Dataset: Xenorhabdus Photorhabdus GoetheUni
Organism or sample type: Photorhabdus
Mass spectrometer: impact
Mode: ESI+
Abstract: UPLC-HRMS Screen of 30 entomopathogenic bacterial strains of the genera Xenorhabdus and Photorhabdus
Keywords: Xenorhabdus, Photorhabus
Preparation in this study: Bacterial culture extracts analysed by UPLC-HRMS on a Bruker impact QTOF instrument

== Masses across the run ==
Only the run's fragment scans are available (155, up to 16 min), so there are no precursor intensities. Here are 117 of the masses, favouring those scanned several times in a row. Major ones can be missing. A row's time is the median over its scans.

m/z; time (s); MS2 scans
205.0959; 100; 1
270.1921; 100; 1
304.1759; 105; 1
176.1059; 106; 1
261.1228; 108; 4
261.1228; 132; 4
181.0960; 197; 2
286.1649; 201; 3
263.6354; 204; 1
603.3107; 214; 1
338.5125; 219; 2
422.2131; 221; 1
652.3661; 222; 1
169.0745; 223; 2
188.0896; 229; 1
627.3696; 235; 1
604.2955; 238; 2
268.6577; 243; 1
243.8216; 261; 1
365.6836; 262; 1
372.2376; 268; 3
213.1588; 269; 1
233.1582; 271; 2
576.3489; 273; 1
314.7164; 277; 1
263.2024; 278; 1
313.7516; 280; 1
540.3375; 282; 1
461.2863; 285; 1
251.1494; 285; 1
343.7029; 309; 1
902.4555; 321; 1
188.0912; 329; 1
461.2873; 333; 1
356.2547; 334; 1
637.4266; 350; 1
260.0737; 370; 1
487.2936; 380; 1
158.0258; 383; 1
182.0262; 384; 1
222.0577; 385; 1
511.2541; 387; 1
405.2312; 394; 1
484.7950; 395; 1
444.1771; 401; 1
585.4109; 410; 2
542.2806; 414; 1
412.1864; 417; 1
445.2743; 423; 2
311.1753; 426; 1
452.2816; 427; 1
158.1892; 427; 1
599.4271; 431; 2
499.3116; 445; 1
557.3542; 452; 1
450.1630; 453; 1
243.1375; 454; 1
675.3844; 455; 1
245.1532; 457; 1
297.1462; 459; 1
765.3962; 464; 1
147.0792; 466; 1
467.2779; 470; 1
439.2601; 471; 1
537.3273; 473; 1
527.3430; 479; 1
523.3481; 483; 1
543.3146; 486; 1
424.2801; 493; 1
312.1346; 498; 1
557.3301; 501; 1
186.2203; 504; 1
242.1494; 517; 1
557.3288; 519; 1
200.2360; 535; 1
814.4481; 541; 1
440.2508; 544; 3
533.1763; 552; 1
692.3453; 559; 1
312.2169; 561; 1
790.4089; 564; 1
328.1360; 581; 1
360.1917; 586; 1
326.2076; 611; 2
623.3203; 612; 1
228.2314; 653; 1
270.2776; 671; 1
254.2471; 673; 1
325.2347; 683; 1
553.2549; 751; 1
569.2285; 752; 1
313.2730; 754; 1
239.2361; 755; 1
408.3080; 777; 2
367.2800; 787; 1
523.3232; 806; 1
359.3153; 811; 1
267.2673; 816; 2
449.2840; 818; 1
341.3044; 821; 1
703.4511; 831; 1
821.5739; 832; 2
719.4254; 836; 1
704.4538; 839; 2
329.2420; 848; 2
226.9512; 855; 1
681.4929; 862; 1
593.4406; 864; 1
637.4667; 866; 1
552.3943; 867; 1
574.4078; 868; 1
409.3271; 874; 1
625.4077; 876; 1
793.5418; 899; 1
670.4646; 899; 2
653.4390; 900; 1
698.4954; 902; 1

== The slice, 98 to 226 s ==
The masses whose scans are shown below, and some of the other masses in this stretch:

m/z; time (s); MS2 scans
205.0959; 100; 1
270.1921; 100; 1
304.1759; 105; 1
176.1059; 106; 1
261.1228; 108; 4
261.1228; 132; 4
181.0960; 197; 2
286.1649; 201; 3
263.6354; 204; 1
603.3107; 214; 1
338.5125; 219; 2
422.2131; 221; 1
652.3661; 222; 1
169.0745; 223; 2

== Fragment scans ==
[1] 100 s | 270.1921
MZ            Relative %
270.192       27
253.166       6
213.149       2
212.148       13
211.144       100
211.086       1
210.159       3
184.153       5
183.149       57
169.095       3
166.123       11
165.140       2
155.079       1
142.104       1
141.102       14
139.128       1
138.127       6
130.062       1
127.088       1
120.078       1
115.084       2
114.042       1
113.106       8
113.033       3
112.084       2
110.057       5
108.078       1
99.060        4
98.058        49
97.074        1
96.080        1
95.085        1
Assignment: [M+H]+ of C12H23N5O2; a weak lead is cyclo(L-Leu-Arg), CC(C)CC1NC(=O)C(CCCNC(=N)N)NC1=O or something close to it. (p = 0.62). Likely class: Carboxylic acids and derivatives.
Assigned peaks: 270.192 = C12H24N5O2+ precursor; 253.166 = C12H21N4O2+ (loss of NH3); 211.144 = C11H19N2O2+ (loss of CH5N3); 183.149 = C10H19N2O+ (loss of C2H5N3O); 141.102 = C7H13N2O+ (loss of C5H11N3O); 138.127 = C9H16N+ (loss of C3H8N4O2); 113.106 = C6H13N2+ (loss of C6H11N3O2)

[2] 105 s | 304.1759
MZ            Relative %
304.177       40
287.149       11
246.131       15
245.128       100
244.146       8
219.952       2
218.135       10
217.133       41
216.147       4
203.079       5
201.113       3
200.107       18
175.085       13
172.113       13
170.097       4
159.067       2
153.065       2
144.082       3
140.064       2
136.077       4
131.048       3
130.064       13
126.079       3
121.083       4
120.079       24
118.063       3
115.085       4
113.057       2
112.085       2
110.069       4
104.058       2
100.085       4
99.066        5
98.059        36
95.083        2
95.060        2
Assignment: Likely N=C(N)NCCCC1NC(=O)C(Cc2ccccc2)NC1=O or a close isomer (C15H21N5O2, [M+H]+). (p = 0.72). Likely class: Carboxylic acids and derivatives.
Assigned peaks: 304.177 = C15H22N5O2+ precursor; 287.149 = C15H19N4O2+ (loss of NH3); 245.128 = C14H17N2O2+ (loss of CH5N3); 217.133 = C13H17N2O+ (loss of C2H5N3O); 216.147 = C13H18N3+ (loss of C2H4N2O2); 203.079 = C11H11N2O2+ (loss of C4H11N3); 200.107 = C13H14NO+ (loss of C2H8N4O); 175.085 = C10H11N2O+ (loss of C5H11N3O); 130.064 = C9H8N+ (loss of C6H14N4O2); 120.079 = C8H10N+ (loss of C7H12N4O2); 115.085 = C5H11N2O+ (loss of C10H11N3O); 100.085 = C4H10N3+; 98.059 = C5H8NO+

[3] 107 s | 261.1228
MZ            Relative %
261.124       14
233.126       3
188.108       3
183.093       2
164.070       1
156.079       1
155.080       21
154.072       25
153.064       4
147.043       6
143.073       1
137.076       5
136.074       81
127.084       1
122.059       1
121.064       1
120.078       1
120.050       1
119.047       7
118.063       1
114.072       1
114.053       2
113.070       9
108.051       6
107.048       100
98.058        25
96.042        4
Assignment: C14H16N2O3, seen as [M+H]+. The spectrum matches cyclo(tyrosyl-prolyl), O=C1C(Cc2ccc(O)cc2)N=C(O)C2CCCN12 (MSI level 2).
Assigned peaks: 233.126 = C13H17N2O2+ (loss of CO); 155.080 = C7H11N2O2+ (piece *C1N=C(O)C2CCCN2C1=O); 153.064 = C7H9N2O2+ (piece *C1N=C(O)C2CCCN2C1=O); 147.043 = C9H7O2+ (loss of C5H10N2O); 136.074 = C8H10NO+ tyrosine immonium; 127.084 = C6H11N2O+ (loss of C8H6O2); 119.047 = C8H7O+ (loss of C6H10N2O2); 118.063 = C8H8N+ (loss of C6H9NO3); 114.053 = C5H8NO2+ (loss of C9H9NO); 113.070 = C5H9N2O+ (loss of C9H8O2); 107.048 = C7H7O+ hydroxybenzyl; 98.058 = C5H8NO+ (loss of C9H9NO2)

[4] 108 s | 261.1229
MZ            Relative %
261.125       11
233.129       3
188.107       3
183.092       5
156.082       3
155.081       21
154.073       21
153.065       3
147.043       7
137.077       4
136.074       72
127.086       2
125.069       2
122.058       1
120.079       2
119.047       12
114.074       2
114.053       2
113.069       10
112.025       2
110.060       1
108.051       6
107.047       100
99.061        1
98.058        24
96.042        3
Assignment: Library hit: cyclo(tyrosyl-prolyl); C14H16N2O3; [M+H]+; O=C1C(Cc2ccc(O)cc2)N=C(O)C2CCCN12. (Organic acids and derivatives > Carboxylic acids and derivatives).
Assigned peaks: 188.107 = C12H14NO+ (loss of C2H3NO2); 155.081 = C7H11N2O2+ (piece *C1N=C(O)C2CCCN2C1=O); 153.065 = C7H9N2O2+ (piece *C1N=C(O)C2CCCN2C1=O); 147.043 = C9H7O2+ (loss of C5H10N2O); 136.074 = C8H10NO+ tyrosine immonium; 127.086 = C6H11N2O+ (loss of C8H6O2); 125.069 = C6H9N2O+ (loss of C8H8O2); 122.058 = C7H8NO+ (loss of C7H9NO2); 119.047 = C8H7O+ (loss of C6H10N2O2); 114.053 = C5H8NO2+ (loss of C9H9NO); 113.069 = C5H9N2O+ (loss of C9H8O2); 110.060 = C6H8NO+ (loss of C8H9NO2); 107.047 = C7H7O+ hydroxybenzyl; 98.058 = C5H8NO+ (loss of C9H9NO2); 96.042 = C5H6NO+ (loss of C9H11NO2)

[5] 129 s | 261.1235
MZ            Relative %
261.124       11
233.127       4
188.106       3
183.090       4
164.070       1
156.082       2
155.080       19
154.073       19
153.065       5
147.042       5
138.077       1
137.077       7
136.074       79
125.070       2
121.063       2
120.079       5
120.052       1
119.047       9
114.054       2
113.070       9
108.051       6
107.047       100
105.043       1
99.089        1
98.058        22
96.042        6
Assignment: [M+H]+ of cyclo(tyrosyl-prolyl) (C14H16N2O3); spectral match. c1cc(CC2N=C(O)C3CCCN3C2=O)ccc1O. (Carboxylic acids and derivatives).
Assigned peaks: 261.124 = C14H17N2O3+ precursor; 233.127 = C13H17N2O2+ (loss of CO); 188.106 = C12H14NO+ (loss of C2H3NO2); 155.080 = C7H11N2O2+ (piece *C1N=C(O)C2CCCN2C1=O); 153.065 = C7H9N2O2+ (piece *C1N=C(O)C2CCCN2C1=O); 147.042 = C9H7O2+ (loss of C5H10N2O); 136.074 = C8H10NO+ tyrosine immonium; 125.070 = C6H9N2O+ (loss of C8H8O2); 119.047 = C8H7O+ (loss of C6H10N2O2); 114.054 = C5H8NO2+ (loss of C9H9NO); 113.070 = C5H9N2O+ (loss of C9H8O2); 107.047 = C7H7O+ hydroxybenzyl; 105.043 = C6H5N2+ (loss of C8H12O3); 98.058 = C5H8NO+ (loss of C9H9NO2)

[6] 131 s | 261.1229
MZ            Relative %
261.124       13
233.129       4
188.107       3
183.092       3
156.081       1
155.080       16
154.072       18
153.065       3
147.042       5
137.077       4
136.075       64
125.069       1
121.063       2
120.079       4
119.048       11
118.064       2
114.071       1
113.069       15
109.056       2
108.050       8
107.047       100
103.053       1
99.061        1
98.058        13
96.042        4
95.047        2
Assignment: Level 2: cyclo(tyrosyl-prolyl) | C14H16N2O3 | [M+H]+ | O=C1C(Cc2ccc(O)cc2)N=C(O)C2CCCN12.
Assigned peaks: 261.124 = C14H17N2O3+ precursor; 188.107 = C12H14NO+ (loss of C2H3NO2); 155.080 = C7H11N2O2+ (piece *C1N=C(O)C2CCCN2C1=O); 153.065 = C7H9N2O2+ (piece *C1N=C(O)C2CCCN2C1=O); 147.042 = C9H7O2+ (loss of C5H10N2O); 136.075 = C8H10NO+ tyrosine immonium; 125.069 = C6H9N2O+ (loss of C8H8O2); 119.048 = C8H7O+ (loss of C6H10N2O2); 118.064 = C8H8N+ (loss of C6H9NO3); 113.069 = C5H9N2O+ (loss of C9H8O2); 107.047 = C7H7O+ hydroxybenzyl; 98.058 = C5H8NO+ (loss of C9H9NO2); 95.047 = C6H7O+ (piece *c1ccc(O)cc1)

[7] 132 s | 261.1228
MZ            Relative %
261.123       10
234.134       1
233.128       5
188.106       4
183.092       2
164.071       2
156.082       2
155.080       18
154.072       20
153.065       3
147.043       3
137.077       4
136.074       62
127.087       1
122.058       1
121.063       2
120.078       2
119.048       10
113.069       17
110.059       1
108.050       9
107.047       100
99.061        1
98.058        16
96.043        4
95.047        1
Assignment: [M+H]+ of cyclo(tyrosyl-prolyl) (C14H16N2O3); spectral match. O=C1C(Cc2ccc(O)cc2)N=C(O)C2CCCN12.
Assigned peaks: 261.123 = C14H17N2O3+ precursor; 233.128 = C13H17N2O2+ (loss of CO); 188.106 = C12H14NO+ (loss of C2H3NO2); 155.080 = C7H11N2O2+ (piece *C1N=C(O)C2CCCN2C1=O); 153.065 = C7H9N2O2+ (piece *C1N=C(O)C2CCCN2C1=O); 147.043 = C9H7O2+ (loss of C5H10N2O); 136.074 = C8H10NO+ tyrosine immonium; 127.087 = C6H11N2O+ (loss of C8H6O2); 119.048 = C8H7O+ (loss of C6H10N2O2); 113.069 = C5H9N2O+ (loss of C9H8O2); 110.059 = C6H8NO+ (loss of C8H9NO2); 107.047 = C7H7O+ hydroxybenzyl; 98.058 = C5H8NO+ (loss of C9H9NO2); 95.047 = C6H7O+ (piece *c1ccc(O)cc1)

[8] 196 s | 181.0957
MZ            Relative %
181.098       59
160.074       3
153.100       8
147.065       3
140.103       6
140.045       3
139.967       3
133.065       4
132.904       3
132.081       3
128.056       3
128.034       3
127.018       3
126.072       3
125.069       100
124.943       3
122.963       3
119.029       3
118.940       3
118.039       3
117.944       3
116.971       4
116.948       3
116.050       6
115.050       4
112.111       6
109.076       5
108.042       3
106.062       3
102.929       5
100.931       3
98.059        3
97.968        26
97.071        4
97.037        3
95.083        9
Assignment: Tentative formulas, best first: C9H13N2O2+, score 0.28.

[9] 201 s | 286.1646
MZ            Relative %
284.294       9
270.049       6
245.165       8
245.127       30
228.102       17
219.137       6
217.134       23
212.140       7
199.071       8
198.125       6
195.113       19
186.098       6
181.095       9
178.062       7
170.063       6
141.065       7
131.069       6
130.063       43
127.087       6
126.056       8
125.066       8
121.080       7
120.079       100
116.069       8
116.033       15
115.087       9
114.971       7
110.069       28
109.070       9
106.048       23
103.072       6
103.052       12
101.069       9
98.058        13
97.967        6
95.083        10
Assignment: Small ions: 127.087 C6H11N2O+, 116.069 C5H10NO2+, 116.033 C4H6NO3+, 115.087 C5H11N2O+, 106.048 C3H8NO3+, 101.069 C4H9N2O+.

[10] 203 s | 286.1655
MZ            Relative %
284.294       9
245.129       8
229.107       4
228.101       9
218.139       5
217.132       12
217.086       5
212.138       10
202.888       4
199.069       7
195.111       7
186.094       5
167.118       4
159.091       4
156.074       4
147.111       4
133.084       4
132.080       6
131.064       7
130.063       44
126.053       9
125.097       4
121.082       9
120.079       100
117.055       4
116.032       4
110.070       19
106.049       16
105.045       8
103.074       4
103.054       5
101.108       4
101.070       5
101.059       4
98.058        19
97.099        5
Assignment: Small ions: 106.049 C3H8NO3+.

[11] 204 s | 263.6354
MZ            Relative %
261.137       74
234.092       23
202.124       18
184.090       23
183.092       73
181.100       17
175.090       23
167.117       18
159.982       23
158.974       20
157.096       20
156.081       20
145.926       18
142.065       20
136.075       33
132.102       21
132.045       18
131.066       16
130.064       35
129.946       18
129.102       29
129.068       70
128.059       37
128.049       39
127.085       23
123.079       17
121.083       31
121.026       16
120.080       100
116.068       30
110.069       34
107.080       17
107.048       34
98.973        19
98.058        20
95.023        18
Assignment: No annotation.

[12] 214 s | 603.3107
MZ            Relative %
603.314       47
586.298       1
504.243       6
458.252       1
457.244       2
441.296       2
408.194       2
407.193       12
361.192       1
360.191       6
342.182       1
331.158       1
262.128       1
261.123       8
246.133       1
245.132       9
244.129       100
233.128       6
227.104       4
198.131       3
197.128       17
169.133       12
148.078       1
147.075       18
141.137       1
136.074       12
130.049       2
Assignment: Likely CC(C)C(N)C(=O)N1CCCC1C(=O)NC(Cc1ccc(O)cc1)C(=O)N1CCCC1C(=O)NC(CCC(N)=O)C(=O)O or a close isomer (C29H42N6O8, [M+H]+). (p = 0.77). Likely class: Polypeptides.
Assigned peaks: 603.314 = C29H43N6O8+ precursor; 504.243 = C24H34N5O7+ (loss of C5H9NO); 169.133 = C9H17N2O+; 147.075 = C5H11N2O3+; 136.074 = C8H10NO+

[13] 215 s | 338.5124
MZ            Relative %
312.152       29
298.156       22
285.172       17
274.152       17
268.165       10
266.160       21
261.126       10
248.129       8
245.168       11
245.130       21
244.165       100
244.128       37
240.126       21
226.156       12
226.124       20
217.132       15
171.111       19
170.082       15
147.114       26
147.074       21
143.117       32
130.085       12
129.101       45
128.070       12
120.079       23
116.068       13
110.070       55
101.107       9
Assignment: Small ions: 116.068 C5H10NO2+, 101.107 C5H13N2+.

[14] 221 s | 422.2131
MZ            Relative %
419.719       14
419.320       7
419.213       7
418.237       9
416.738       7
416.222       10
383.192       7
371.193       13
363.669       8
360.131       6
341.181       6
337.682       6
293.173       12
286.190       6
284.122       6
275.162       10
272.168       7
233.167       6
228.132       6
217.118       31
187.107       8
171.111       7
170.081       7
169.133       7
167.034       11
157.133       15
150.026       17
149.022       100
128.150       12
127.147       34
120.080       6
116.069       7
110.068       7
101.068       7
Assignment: Neutral losses: C5H7NO3 to 293.173. Small ions: 127.147 C9H19+, 116.069 C5H10NO2+, 101.068 C4H9N2O+.

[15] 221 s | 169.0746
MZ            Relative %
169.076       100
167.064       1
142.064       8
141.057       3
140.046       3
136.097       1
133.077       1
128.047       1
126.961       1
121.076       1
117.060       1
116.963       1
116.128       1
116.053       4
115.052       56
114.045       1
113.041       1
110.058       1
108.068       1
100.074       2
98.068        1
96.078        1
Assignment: Tentatively Norharman, c1ccc2c(c1)[nH]c1cnccc12 (C11H8N2, [M+H]+). (p = 0.58). Likely class: Indoles and derivatives.
Ranked candidates for C11H8N2 [M+H]+: Norharman, c1ccc2c(c1)[nH]c1cnccc12 (0.58); 5-Carboline, c1ccc2c(c1)[nH]c1ccncc12 (0.05); not listed (0.37)
Assigned peaks: 169.076 = C11H9N2+ precursor; 142.064 = C10H8N+ (loss of HCN); 140.046 = C10H6N+ (loss of CH3N); 115.052 = C9H7+ (loss of C2H2N2)

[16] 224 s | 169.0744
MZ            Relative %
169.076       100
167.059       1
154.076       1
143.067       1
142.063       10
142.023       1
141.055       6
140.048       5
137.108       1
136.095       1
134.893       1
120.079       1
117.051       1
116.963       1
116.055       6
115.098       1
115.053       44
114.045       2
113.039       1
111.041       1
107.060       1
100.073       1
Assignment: Tentatively Norharman, c1ccc2c(c1)[nH]c1cnccc12 (C11H8N2, [M+H]+). (p = 0.58). Likely class: Indoles and derivatives.
Ranked candidates for C11H8N2 [M+H]+: Norharman, c1ccc2c(c1)[nH]c1cnccc12 (0.58); 5-Carboline, c1ccc2c(c1)[nH]c1ccncc12 (0.05); not listed (0.37)
Assigned peaks: 169.076 = C11H9N2+ precursor; 142.063 = C10H8N+ (loss of HCN); 140.048 = C10H6N+ (loss of CH3N); 115.053 = C9H7+ (loss of C2H2N2)

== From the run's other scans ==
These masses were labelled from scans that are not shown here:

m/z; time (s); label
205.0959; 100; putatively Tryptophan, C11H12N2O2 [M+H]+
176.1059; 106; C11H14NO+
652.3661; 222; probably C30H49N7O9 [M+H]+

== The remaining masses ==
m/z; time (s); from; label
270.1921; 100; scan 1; tentatively cyclo(L-Leu-Arg) or an isomer, C12H23N5O2 [M+H]+
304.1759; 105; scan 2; likely N=C(N)NCCCC1NC(=O)C(Cc2ccccc2)NC1=O or an isomer, C15H21N5O2 [M+H]+
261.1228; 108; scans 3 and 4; putatively cyclo(tyrosyl-prolyl), C14H16N2O3 [M+H]+
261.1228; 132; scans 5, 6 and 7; putatively cyclo(tyrosyl-prolyl), C14H16N2O3 [M+H]+
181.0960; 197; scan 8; not assigned
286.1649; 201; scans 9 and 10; not assigned
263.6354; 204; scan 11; not assigned
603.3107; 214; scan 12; likely CC(C)C(N)C(=O)N1CCCC1C(=O)NC(Cc1ccc(O)cc1)C(=O)N1CCCC1C(=O)NC(CCC(N)=O)C(=O)O or an isomer, C29H42N6O8 [M+H]+
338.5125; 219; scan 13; not assigned
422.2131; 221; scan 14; not assigned
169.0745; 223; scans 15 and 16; tentatively Norharman, C11H8N2 [M+H]+